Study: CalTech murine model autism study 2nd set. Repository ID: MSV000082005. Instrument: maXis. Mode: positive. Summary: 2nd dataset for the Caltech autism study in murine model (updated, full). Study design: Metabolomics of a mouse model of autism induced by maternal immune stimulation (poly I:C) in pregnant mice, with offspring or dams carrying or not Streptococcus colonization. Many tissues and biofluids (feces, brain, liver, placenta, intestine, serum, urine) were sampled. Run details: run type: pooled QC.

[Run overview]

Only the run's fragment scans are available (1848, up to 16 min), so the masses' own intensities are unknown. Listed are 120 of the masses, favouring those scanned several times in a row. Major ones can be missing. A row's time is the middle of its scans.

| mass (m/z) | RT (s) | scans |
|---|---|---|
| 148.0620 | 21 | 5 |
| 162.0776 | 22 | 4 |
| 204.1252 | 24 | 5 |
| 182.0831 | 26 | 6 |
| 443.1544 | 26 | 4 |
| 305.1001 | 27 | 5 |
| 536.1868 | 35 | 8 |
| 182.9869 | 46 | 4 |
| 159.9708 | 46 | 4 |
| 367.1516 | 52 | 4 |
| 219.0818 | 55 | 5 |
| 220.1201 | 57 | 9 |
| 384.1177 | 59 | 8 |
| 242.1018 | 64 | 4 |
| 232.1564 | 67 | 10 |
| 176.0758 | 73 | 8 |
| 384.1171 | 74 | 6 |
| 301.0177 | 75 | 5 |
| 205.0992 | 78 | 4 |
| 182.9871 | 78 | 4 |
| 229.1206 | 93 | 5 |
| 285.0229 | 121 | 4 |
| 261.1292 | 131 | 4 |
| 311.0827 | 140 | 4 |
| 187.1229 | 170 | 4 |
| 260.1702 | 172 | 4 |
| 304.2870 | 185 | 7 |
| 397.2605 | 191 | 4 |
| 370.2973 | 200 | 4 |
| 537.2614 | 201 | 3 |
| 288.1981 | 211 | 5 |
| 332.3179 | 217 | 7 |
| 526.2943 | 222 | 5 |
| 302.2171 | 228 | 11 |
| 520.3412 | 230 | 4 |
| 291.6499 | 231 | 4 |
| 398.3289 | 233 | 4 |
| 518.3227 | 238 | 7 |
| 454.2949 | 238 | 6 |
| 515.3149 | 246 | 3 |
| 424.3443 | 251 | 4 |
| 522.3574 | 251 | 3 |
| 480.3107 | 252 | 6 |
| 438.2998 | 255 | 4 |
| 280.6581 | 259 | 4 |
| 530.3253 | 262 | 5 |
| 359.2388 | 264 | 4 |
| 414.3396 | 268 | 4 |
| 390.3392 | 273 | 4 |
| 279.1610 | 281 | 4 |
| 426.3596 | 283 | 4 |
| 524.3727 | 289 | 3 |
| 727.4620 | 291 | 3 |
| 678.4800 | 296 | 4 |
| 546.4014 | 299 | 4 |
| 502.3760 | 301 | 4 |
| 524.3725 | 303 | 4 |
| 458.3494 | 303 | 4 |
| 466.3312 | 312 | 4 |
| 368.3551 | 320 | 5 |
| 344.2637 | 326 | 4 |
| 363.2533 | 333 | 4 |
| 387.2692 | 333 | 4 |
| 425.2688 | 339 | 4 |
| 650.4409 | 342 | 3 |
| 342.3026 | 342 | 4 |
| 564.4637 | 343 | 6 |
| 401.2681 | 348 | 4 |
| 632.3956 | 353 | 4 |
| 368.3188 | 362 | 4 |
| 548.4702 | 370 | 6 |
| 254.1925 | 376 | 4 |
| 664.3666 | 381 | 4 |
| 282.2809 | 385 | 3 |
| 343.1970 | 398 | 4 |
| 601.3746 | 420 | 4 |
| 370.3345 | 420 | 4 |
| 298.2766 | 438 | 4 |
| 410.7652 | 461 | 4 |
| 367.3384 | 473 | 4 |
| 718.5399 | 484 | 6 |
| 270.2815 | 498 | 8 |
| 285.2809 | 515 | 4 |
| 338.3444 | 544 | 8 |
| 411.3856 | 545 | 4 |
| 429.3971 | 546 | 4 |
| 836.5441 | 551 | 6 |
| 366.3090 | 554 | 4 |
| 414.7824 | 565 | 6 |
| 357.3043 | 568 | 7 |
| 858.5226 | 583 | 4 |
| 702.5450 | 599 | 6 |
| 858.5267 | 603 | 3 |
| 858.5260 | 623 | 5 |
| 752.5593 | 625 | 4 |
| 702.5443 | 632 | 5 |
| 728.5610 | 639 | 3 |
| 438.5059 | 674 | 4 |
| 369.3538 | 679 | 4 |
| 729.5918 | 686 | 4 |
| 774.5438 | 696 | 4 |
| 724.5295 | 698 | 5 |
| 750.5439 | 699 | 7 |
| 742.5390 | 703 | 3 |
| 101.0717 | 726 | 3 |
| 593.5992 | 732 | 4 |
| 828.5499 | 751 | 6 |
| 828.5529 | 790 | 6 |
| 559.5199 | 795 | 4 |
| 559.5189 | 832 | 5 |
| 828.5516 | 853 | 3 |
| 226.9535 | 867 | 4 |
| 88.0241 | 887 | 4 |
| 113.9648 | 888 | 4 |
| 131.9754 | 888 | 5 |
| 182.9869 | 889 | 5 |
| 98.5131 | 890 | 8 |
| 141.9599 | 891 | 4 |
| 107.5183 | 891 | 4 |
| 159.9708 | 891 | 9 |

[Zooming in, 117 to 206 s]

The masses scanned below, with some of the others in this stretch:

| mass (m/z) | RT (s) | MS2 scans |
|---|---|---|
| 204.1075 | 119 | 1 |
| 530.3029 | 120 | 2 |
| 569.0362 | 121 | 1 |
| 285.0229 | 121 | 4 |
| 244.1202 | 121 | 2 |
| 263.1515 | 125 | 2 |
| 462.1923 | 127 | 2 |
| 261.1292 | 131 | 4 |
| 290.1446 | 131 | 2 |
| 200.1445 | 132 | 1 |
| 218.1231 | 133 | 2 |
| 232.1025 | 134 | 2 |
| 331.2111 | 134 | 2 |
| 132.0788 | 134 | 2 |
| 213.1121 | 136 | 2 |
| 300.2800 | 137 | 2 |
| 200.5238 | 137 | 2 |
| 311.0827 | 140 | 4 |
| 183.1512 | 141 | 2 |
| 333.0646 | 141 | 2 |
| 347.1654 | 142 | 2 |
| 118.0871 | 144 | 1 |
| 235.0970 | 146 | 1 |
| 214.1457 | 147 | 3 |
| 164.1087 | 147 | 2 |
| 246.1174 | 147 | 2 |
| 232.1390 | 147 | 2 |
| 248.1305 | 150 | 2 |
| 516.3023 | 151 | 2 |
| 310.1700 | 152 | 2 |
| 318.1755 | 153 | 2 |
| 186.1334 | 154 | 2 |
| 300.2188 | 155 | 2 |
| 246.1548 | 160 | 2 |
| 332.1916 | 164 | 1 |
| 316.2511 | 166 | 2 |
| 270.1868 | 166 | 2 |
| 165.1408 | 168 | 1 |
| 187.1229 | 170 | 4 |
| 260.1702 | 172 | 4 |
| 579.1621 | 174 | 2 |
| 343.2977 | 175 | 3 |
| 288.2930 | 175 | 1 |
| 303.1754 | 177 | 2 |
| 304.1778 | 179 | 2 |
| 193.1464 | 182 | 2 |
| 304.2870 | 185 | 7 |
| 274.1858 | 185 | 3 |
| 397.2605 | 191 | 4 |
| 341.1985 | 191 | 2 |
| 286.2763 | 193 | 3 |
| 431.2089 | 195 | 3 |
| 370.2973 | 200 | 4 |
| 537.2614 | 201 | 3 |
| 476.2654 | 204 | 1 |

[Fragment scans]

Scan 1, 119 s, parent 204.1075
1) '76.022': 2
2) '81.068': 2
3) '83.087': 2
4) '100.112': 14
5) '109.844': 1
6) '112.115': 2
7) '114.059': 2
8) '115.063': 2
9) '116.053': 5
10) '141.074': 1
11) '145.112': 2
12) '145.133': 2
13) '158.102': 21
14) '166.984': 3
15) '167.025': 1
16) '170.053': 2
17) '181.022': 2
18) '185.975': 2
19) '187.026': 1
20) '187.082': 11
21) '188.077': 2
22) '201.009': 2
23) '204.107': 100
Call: C9H18NO2S+; most likely C9H17NO2S as [M+H]+. No structure assigned.
Peak formulas, by exact mass:
- 204.107 precursor
- 188.077 C8H14NO2S+ (loss of CH4)
- 187.082 C9H15O2S+ (loss of NH3)
- 158.102 C8H16NS+ (loss of CH2O2)
- 141.074 C8H13S+ (loss of CH5NO2)
- 116.053 C5H10NS+ (loss of C4H8O2)
- 100.112 C6H14N+
- 83.087 C6H11+
- 76.022 C2H6NS+
Structure candidates for C9H17NO2S [M+H]+, most likely first:
- 2-pentyl-1,3-thiazolidine-4-carboxylic acid, CCCCCC1NC(C(=O)O)CS1: 25%
- 2-pentan-2-yl-1,3-thiazolidine-4-carboxylic acid, CCCC(C)C1NC(C(=O)O)CS1: 10%
- CC(C)CCC1NC(C(=O)O)CS1 (in silico): 6%
- other: 59%

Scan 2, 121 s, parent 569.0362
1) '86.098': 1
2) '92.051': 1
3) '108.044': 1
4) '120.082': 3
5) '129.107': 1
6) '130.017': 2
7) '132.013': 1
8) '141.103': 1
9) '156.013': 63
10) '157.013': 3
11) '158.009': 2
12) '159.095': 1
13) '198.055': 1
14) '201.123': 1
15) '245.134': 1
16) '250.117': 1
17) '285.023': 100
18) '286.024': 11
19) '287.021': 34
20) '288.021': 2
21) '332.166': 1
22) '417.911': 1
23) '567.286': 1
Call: Composition C20H19Cl2N8O4S2+; not identified further.

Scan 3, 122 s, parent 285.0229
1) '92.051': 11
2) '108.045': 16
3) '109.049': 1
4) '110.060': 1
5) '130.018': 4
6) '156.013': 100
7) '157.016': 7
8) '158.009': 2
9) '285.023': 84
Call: [M+H]+, C10H9ClN4O2S, Nc1ccc(S(=O)(=O)Nc2ccc(Cl)nn2)cc1, Sulfachloropyridazine [level 2] Alternative with the same formula: Sulfaclozine (Nc1ccc(S(=O)(=O)Nc2cncc(Cl)n2)cc1).
Peak formulas, by exact mass:
- 285.023 precursor
- 156.013 C6H6NO2S+
- 130.018 C4H5ClN3+
- 110.060 C6H8NO+
- 108.045 C6H6NO+
- 92.051 C6H6N+

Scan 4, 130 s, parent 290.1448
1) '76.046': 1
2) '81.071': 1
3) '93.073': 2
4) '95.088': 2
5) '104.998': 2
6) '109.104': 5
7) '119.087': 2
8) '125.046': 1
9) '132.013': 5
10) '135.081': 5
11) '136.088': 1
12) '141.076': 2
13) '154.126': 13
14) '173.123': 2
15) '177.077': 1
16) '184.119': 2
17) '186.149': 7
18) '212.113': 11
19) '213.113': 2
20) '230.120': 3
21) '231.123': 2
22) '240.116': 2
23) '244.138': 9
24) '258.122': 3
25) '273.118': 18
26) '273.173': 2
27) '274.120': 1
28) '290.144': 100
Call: C13H24NO4S+; most likely C13H23NO4S as [M+H]+. No structure assigned. Class: Carboxylic acids and derivatives.
Peak formulas, by exact mass:
- 290.144 precursor
- 273.118 C13H21O4S+ (loss of NH3)
- 244.138 C12H22NO2S+ (loss of CH2O2)
- 230.120 C11H20NO2S+ (loss of C2H4O2)
- 213.113 C11H17O4+ (loss of C2H7NS)
- 212.113 C11H18NOS+ (loss of C2H6O3)
- 186.149 C10H20NO2+
- 141.076 C8H13S+
- 135.081 C9H11O+
- 132.013 C4H6NO2S+
- 119.087 C9H11+
- 95.088 C7H11+
- 81.071 C6H9+
Structure candidates for C13H23NO4S [M+H]+, most likely first:
- COC(=O)CCCCCCCC1NC(C(=O)O)CS1 (in silico): 21%
- other: 79%

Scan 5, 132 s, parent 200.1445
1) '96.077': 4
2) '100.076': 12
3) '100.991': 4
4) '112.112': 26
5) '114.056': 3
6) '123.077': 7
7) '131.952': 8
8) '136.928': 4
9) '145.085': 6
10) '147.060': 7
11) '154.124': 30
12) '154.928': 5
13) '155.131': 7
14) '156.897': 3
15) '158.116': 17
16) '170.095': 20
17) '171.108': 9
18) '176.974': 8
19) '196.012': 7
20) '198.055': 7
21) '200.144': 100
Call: Best ion formula, uncertain: C14H18N+. A better scan would help confirm this.

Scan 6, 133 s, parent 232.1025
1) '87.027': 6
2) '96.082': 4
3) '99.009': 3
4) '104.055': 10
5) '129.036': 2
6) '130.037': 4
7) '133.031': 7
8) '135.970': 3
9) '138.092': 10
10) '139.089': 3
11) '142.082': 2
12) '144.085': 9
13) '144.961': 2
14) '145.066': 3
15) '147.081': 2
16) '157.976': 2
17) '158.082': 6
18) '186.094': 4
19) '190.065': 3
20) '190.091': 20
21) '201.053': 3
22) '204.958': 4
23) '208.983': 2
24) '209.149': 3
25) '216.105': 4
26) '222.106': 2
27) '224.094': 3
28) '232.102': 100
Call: Best ion formula, uncertain: C10H18NO3S+. A better scan would help confirm this.
Peak formulas, by exact mass:
- 232.102 precursor
- 190.091 C8H16NO2S+ (loss of C2H2O)
- 186.094 C9H16NOS+ (loss of CH2O2)
- 158.082 C7H12NO3+ (loss of C3H6S)
- 147.081 C10H11O+
- 145.066 C10H9O+
- 144.085 C7H14NS+ (loss of C3H4O3)
- 138.092 C8H12NO+ (loss of C2H6O2S)
- 129.036 C6H9OS+
- 104.055 C4H10NS+
- 99.009 C4H3O3+
- 96.082 C6H10N+
- 87.027 C4H7S+
Structure candidates for C10H17NO3S [M+H]+, most likely first:
- CSCCC(NC(C)=CC(C)=O)C(=O)O (in silico): 13%
- other: 87%

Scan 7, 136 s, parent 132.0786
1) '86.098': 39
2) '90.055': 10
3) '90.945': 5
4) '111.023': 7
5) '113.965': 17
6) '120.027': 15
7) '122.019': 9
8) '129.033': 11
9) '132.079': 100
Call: Best ion formula, uncertain: C4H10N3O2+. A better scan would help confirm this.

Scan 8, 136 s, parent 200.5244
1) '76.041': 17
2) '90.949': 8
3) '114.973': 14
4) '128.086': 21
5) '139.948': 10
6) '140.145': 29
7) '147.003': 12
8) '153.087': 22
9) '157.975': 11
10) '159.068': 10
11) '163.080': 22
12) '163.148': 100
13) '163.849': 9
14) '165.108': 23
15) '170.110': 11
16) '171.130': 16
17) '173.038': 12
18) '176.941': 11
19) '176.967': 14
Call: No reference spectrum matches. No formula scored well.

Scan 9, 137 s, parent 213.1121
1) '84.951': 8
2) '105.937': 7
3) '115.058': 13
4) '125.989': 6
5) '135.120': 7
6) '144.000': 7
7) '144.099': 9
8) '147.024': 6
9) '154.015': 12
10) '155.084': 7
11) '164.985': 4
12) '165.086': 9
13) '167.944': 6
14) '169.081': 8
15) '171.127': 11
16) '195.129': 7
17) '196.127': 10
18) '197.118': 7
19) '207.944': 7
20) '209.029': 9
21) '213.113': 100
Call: Best ion formula, uncertain: C11H17O4+. A better scan would help confirm this.

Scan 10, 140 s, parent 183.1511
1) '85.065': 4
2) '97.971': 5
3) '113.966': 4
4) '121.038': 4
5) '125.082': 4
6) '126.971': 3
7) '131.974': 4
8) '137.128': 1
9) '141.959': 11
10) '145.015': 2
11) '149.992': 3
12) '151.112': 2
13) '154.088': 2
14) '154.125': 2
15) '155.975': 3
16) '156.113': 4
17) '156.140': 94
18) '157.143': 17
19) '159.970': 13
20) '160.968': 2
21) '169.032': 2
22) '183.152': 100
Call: C10H19N2O+; most likely C10H18N2O as [M+H]+. No structure assigned. A better scan would help confirm this.
Peak formulas, by exact mass:
- 183.152 precursor
- 156.140 C9H18NO+ (loss of HCN)

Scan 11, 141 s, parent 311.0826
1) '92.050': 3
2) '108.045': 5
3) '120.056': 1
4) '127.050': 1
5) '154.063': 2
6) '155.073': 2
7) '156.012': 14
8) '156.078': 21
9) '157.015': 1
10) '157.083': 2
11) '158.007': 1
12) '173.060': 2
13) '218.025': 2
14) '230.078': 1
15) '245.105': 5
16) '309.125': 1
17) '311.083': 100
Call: [M+H]+, C12H14N4O4S, COc1cc(NS(=O)(=O)c2ccc(N)cc2)nc(OC)n1, Sulfadimethoxine [level 2] Ambiguous: Sulfadoxine (COc1ncnc(NS(=O)(=O)c2ccc(N)cc2)c1OC) fits too.
Peak formulas, by exact mass:
- 311.083 precursor
- 245.105 C12H13N4O2+ (loss of H2O2S)
- 218.025 C6H8N3O4S+ (loss of C6H7N)
- 156.078 C6H10N3O2+
- 156.012 C6H6NO2S+
- 155.073 C8H11O3+
- 154.063 C6H8N3O2+
- 127.050 C5H7N2O2+
- 108.045 C6H6NO+
- 92.050 C6H6N+

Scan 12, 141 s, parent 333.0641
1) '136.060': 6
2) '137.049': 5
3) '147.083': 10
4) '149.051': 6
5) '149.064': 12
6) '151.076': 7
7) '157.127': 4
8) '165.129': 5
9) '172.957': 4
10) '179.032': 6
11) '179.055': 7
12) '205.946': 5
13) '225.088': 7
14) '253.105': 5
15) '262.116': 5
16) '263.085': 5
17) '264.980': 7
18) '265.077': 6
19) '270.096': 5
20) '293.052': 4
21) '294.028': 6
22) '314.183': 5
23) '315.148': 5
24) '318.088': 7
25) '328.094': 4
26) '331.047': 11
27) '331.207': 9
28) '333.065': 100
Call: Comes out with scan 11, and together they fit one molecule, C12H14N4O4S, as [M+H]+ there and [M+Na]+ here. That would make the ion C12H14N4NaO4S+.

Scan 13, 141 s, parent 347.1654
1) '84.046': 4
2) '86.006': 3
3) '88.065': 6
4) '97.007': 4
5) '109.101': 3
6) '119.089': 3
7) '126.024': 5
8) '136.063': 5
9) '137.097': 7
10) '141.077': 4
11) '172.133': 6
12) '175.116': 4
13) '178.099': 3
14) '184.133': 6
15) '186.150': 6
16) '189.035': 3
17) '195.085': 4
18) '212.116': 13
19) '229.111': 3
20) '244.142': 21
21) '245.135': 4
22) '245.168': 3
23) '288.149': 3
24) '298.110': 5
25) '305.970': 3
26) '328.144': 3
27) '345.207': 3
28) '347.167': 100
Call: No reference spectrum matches. Formula candidates: C15H27N2O5S+, score 0.23. Low-mass fragments fit 84.046 C4H6NO+. Commonly read as 84.046 (glutamate or glutamine fragment), though other structures fit.

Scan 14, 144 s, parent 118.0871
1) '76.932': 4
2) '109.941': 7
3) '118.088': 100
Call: Best ion formula, uncertain: C5H12NO2+. A better scan would help confirm this.

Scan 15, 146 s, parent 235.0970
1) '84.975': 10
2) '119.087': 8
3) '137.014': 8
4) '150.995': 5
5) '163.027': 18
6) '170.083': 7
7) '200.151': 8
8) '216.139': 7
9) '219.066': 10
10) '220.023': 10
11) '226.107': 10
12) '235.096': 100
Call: Best ion formula, uncertain: C11H16NaO4+. This ion alone may not settle the call.

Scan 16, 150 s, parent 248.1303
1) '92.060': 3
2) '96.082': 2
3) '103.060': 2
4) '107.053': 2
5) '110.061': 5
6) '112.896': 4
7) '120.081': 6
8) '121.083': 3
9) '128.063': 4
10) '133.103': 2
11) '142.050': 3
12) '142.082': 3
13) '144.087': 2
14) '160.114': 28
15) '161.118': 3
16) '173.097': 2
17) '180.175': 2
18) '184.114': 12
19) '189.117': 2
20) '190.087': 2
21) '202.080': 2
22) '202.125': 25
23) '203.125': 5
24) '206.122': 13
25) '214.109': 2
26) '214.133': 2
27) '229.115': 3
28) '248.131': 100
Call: C14H18NO3+; most likely C14H17NO3 as [M+H]+. No structure assigned.
Peak formulas, by exact mass:
- 248.131 precursor
- 202.125 C13H16NO+ (loss of CH2O2)
- 190.087 C11H12NO2+ (loss of C3H6O)
- 184.114 C13H14N+ (loss of CH2O2 + H2O)
- 173.097 C12H13O+ (loss of C2H5NO2)
- 160.114 C11H14N+ (loss of C3H4O3)
- 142.050 C6H8NO3+
- 133.103 C10H13+
- 120.081 C8H10N+
- 110.061 C6H8NO+
- 96.082 C6H10N+
Structure candidates for C14H17NO3 [M+H]+, most likely first:
- 2-(4-oxopent-2-en-2-ylamino)-3-phenylpropanoic acid, CC(=O)C=C(C)NC(Cc1ccccc1)C(=O)O: 34%
- other: 66%

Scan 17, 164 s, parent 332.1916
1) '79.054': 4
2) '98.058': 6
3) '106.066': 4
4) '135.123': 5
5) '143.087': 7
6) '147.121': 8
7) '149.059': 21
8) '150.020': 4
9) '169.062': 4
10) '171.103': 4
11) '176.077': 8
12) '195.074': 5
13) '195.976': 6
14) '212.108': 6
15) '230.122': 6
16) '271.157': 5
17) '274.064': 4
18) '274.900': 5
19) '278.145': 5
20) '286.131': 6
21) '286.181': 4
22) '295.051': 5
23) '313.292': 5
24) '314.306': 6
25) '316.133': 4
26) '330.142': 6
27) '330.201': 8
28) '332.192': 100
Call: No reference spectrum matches. No formula scored well. Low-mass fragments fit 143.087 C11H11+, 106.066 C7H8N+.

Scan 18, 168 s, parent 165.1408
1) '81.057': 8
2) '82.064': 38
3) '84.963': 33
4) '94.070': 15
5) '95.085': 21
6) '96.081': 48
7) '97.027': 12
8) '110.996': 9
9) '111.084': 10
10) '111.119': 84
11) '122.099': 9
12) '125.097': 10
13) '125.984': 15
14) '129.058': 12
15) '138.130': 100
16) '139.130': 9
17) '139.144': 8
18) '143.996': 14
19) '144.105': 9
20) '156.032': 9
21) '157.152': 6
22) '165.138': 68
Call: C10H17N2+; most likely C10H16N2 as [M+H]+. No structure assigned.
Peak formulas, by exact mass:
- 165.138 precursor
- 138.130 C9H16N+ (loss of HCN)
- 122.099 C8H12N+ (loss of C2H5N)
- 111.119 C8H15+ (loss of C2H2N2)
- 96.081 C6H10N+ (loss of C4H7N)
- 95.085 C7H11+ (loss of C3H6N2)
- 82.064 C5H8N+ (loss of C5H9N)

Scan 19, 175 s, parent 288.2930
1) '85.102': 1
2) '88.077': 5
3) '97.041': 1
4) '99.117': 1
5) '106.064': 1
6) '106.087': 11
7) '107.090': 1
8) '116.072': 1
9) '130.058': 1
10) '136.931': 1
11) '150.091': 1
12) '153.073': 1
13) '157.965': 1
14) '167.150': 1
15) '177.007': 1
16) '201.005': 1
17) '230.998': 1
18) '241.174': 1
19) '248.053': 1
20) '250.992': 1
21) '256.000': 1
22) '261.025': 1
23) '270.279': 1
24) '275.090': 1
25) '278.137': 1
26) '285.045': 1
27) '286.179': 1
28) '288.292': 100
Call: Best ion formula, uncertain: C17H38NO2+.
Peak formulas, by exact mass:
- 288.292 precursor
- 270.279 C17H36NO+ (loss of H2O)
- 106.087 C4H12NO2+
- 99.117 C7H15+
- 88.077 C4H10NO+
- 85.102 C6H13+
Structure candidates for C17H34O2 [M+NH4]+, most likely first:
- FA 17:0, CCCCCCCCCCCCCCCCC(=O)O: 15%
- Methyl hexadecanoate, CCCCCCCCCCCCCCCC(=O)OC: 6%
- other: 79%

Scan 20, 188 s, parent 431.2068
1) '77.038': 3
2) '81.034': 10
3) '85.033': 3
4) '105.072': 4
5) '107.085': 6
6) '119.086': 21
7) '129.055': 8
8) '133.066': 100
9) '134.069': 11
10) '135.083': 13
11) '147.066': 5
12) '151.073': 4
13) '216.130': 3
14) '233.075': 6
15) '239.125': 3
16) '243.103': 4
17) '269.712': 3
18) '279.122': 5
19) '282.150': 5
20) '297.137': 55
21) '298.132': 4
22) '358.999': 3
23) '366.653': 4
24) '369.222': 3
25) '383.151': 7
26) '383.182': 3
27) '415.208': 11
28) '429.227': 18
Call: C24H31O7+; most likely C24H30O7 as [M+H]+. No structure assigned.
Peak formulas, by exact mass:
- 383.151 C22H23O6+
- 297.137 C15H21O6+
- 279.122 C15H19O5+
- 147.066 C6H11O4+
- 135.083 C9H11O+
- 133.066 C9H9O+
- 129.055 C6H9O3+
- 119.086 C9H11+
- 107.085 C8H11+
- 105.072 C8H9+
- 81.034 C5H5O+

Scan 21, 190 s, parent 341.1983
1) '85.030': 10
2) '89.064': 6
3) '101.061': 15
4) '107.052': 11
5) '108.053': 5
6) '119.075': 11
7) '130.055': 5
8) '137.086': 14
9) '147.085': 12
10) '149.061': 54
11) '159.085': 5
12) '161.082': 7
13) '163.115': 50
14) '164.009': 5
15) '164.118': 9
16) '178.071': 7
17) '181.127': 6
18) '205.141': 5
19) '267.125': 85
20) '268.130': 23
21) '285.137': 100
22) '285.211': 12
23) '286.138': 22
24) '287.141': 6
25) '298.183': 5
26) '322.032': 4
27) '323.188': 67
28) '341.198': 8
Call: C18H29O6+; most likely C18H28O6 as [M+H]+. No structure assigned.
Peak formulas, by exact mass:
- 341.198 precursor
- 323.188 C18H27O5+ (loss of H2O)
- 285.211 C16H29O4+ (loss of C2O2)
- 285.137 C14H21O6+ (loss of C4H8)
- 267.125 C14H19O5+ (loss of C4H10O)
- 163.115 C11H15O+
- 161.082 C7H13O4+
- 149.061 C9H9O2+
- 101.061 C5H9O2+
- 85.030 C4H5O2+
Structure candidates for C18H28O6 [M+H]+, most likely first:
- CC(C)(C)c1cc(CCC(=O)OCC(CO)(CO)CO)ccc1O (in silico): 21%
- other: 79%

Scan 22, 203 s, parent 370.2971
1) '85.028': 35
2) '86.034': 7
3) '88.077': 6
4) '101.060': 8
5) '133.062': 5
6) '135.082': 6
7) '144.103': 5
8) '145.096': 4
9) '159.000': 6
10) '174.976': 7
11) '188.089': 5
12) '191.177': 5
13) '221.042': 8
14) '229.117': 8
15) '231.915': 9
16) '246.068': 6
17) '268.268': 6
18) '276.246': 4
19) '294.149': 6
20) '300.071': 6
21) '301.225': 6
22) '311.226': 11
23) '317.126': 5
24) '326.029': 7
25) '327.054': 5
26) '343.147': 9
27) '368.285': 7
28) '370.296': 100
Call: Lipid: CAR 14:1 (C21H39NO4, [M+H]+).
Peak formulas, by exact mass:
- 370.296 precursor
- 311.226 C18H31O4+ (loss of C3H9N)
- 268.268 C17H34NO+
- 144.103 C7H14NO2+
- 135.082 C9H11O+
- 101.060 C5H9O2+
- 88.077 C4H10NO+
- 85.028 C4H5O2+

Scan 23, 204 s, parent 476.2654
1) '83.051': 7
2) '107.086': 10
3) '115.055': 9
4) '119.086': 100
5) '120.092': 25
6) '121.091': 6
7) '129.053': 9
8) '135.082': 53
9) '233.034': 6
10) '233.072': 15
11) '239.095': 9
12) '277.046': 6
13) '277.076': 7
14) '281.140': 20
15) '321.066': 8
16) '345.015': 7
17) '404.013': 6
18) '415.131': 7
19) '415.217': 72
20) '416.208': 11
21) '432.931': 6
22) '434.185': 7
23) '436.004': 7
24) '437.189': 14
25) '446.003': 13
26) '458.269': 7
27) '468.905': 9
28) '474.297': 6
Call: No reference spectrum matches. Formula candidates: C26H38NO7+, score 0.32.

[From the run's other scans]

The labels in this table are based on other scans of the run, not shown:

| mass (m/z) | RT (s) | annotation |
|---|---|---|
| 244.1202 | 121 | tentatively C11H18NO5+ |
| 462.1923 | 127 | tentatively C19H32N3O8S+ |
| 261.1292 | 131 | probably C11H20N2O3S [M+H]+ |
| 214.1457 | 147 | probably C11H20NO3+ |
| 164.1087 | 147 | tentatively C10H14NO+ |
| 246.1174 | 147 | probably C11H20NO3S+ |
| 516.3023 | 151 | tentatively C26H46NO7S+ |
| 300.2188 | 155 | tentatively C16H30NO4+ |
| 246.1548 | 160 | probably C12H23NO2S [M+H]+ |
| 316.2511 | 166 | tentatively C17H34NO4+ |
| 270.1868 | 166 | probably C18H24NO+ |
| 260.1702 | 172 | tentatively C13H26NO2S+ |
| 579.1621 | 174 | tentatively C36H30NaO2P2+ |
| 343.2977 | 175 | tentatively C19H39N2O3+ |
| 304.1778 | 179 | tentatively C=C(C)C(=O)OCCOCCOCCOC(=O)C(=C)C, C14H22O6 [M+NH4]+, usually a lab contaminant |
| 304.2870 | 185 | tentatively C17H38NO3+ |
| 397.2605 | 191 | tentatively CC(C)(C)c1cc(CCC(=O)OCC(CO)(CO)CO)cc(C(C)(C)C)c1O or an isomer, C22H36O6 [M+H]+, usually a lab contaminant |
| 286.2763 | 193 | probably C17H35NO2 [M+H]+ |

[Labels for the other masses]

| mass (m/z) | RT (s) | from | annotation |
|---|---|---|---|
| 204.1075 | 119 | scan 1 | probably C9H17NO2S [M+H]+ |
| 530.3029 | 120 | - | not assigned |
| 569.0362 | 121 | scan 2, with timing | probably [2M+H]+ of the molecule that gives 285.0229 (putatively Sulfachloropyridazine or an isomer), often an added standard |
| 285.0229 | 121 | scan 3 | putatively Sulfachloropyridazine or an isomer, C10H9ClN4O2S [M+H]+, often an added standard |
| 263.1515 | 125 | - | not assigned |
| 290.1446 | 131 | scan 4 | probably C13H23NO4S [M+H]+ |
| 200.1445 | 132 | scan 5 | tentatively C14H18N+ |
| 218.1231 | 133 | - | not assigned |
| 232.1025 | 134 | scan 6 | tentatively C10H18NO3S+ |
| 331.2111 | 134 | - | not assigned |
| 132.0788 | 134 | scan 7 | tentatively C4H10N3O2+ |
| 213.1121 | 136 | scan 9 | tentatively C11H17O4+ |
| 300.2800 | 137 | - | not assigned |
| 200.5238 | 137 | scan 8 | not assigned |
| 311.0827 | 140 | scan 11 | putatively Sulfadimethoxine or an isomer, C12H14N4O4S [M+H]+, often an added standard |
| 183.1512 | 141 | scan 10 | probably C10H18N2O [M+H]+ |
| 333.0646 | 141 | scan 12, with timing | probably [M+Na]+ of the molecule that gives 311.0827 (putatively Sulfadimethoxine or an isomer), often an added standard |
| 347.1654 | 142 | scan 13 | not assigned |
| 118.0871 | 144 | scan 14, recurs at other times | tentatively C5H12NO2+ (perhaps background, or a peak's tail) |
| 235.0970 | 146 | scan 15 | tentatively C11H16NaO4+ |
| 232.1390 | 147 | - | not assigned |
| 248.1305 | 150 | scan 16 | probably C14H17NO3 [M+H]+ |
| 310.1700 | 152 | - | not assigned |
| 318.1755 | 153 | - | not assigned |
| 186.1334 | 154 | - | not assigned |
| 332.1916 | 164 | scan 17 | not assigned |
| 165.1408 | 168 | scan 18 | probably C10H16N2 [M+H]+ |
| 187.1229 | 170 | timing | probably [M+Na]+ of the molecule that gives 165.1408 (C10H16N2) |
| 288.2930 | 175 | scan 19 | tentatively C17H38NO2+ |
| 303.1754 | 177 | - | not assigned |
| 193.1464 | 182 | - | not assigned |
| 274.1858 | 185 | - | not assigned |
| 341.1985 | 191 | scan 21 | probably C18H28O6 [M+H]+ |
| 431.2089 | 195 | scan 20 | probably C24H30O7 [M+H]+ |
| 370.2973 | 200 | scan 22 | CAR 14:1, C21H39NO4 [M+H]+ |
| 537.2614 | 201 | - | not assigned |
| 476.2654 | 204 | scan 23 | not assigned |

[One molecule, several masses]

- At 121 s, 2 masses probably come from one molecule, putatively Sulfachloropyridazine or an isomer (C10H9ClN4O2S), often an added standard: 285.0229 [M+H]+ and 569.0362 [2M+H]+.
- At 140 s, 2 masses probably come from one molecule, putatively Sulfadimethoxine or an isomer (C12H14N4O4S), often an added standard: 311.0827 [M+H]+ and 333.0646 [M+Na]+.
- At 168 s, 2 masses probably come from one molecule, C10H16N2: 165.1408 [M+H]+ and 187.1229 [M+Na]+.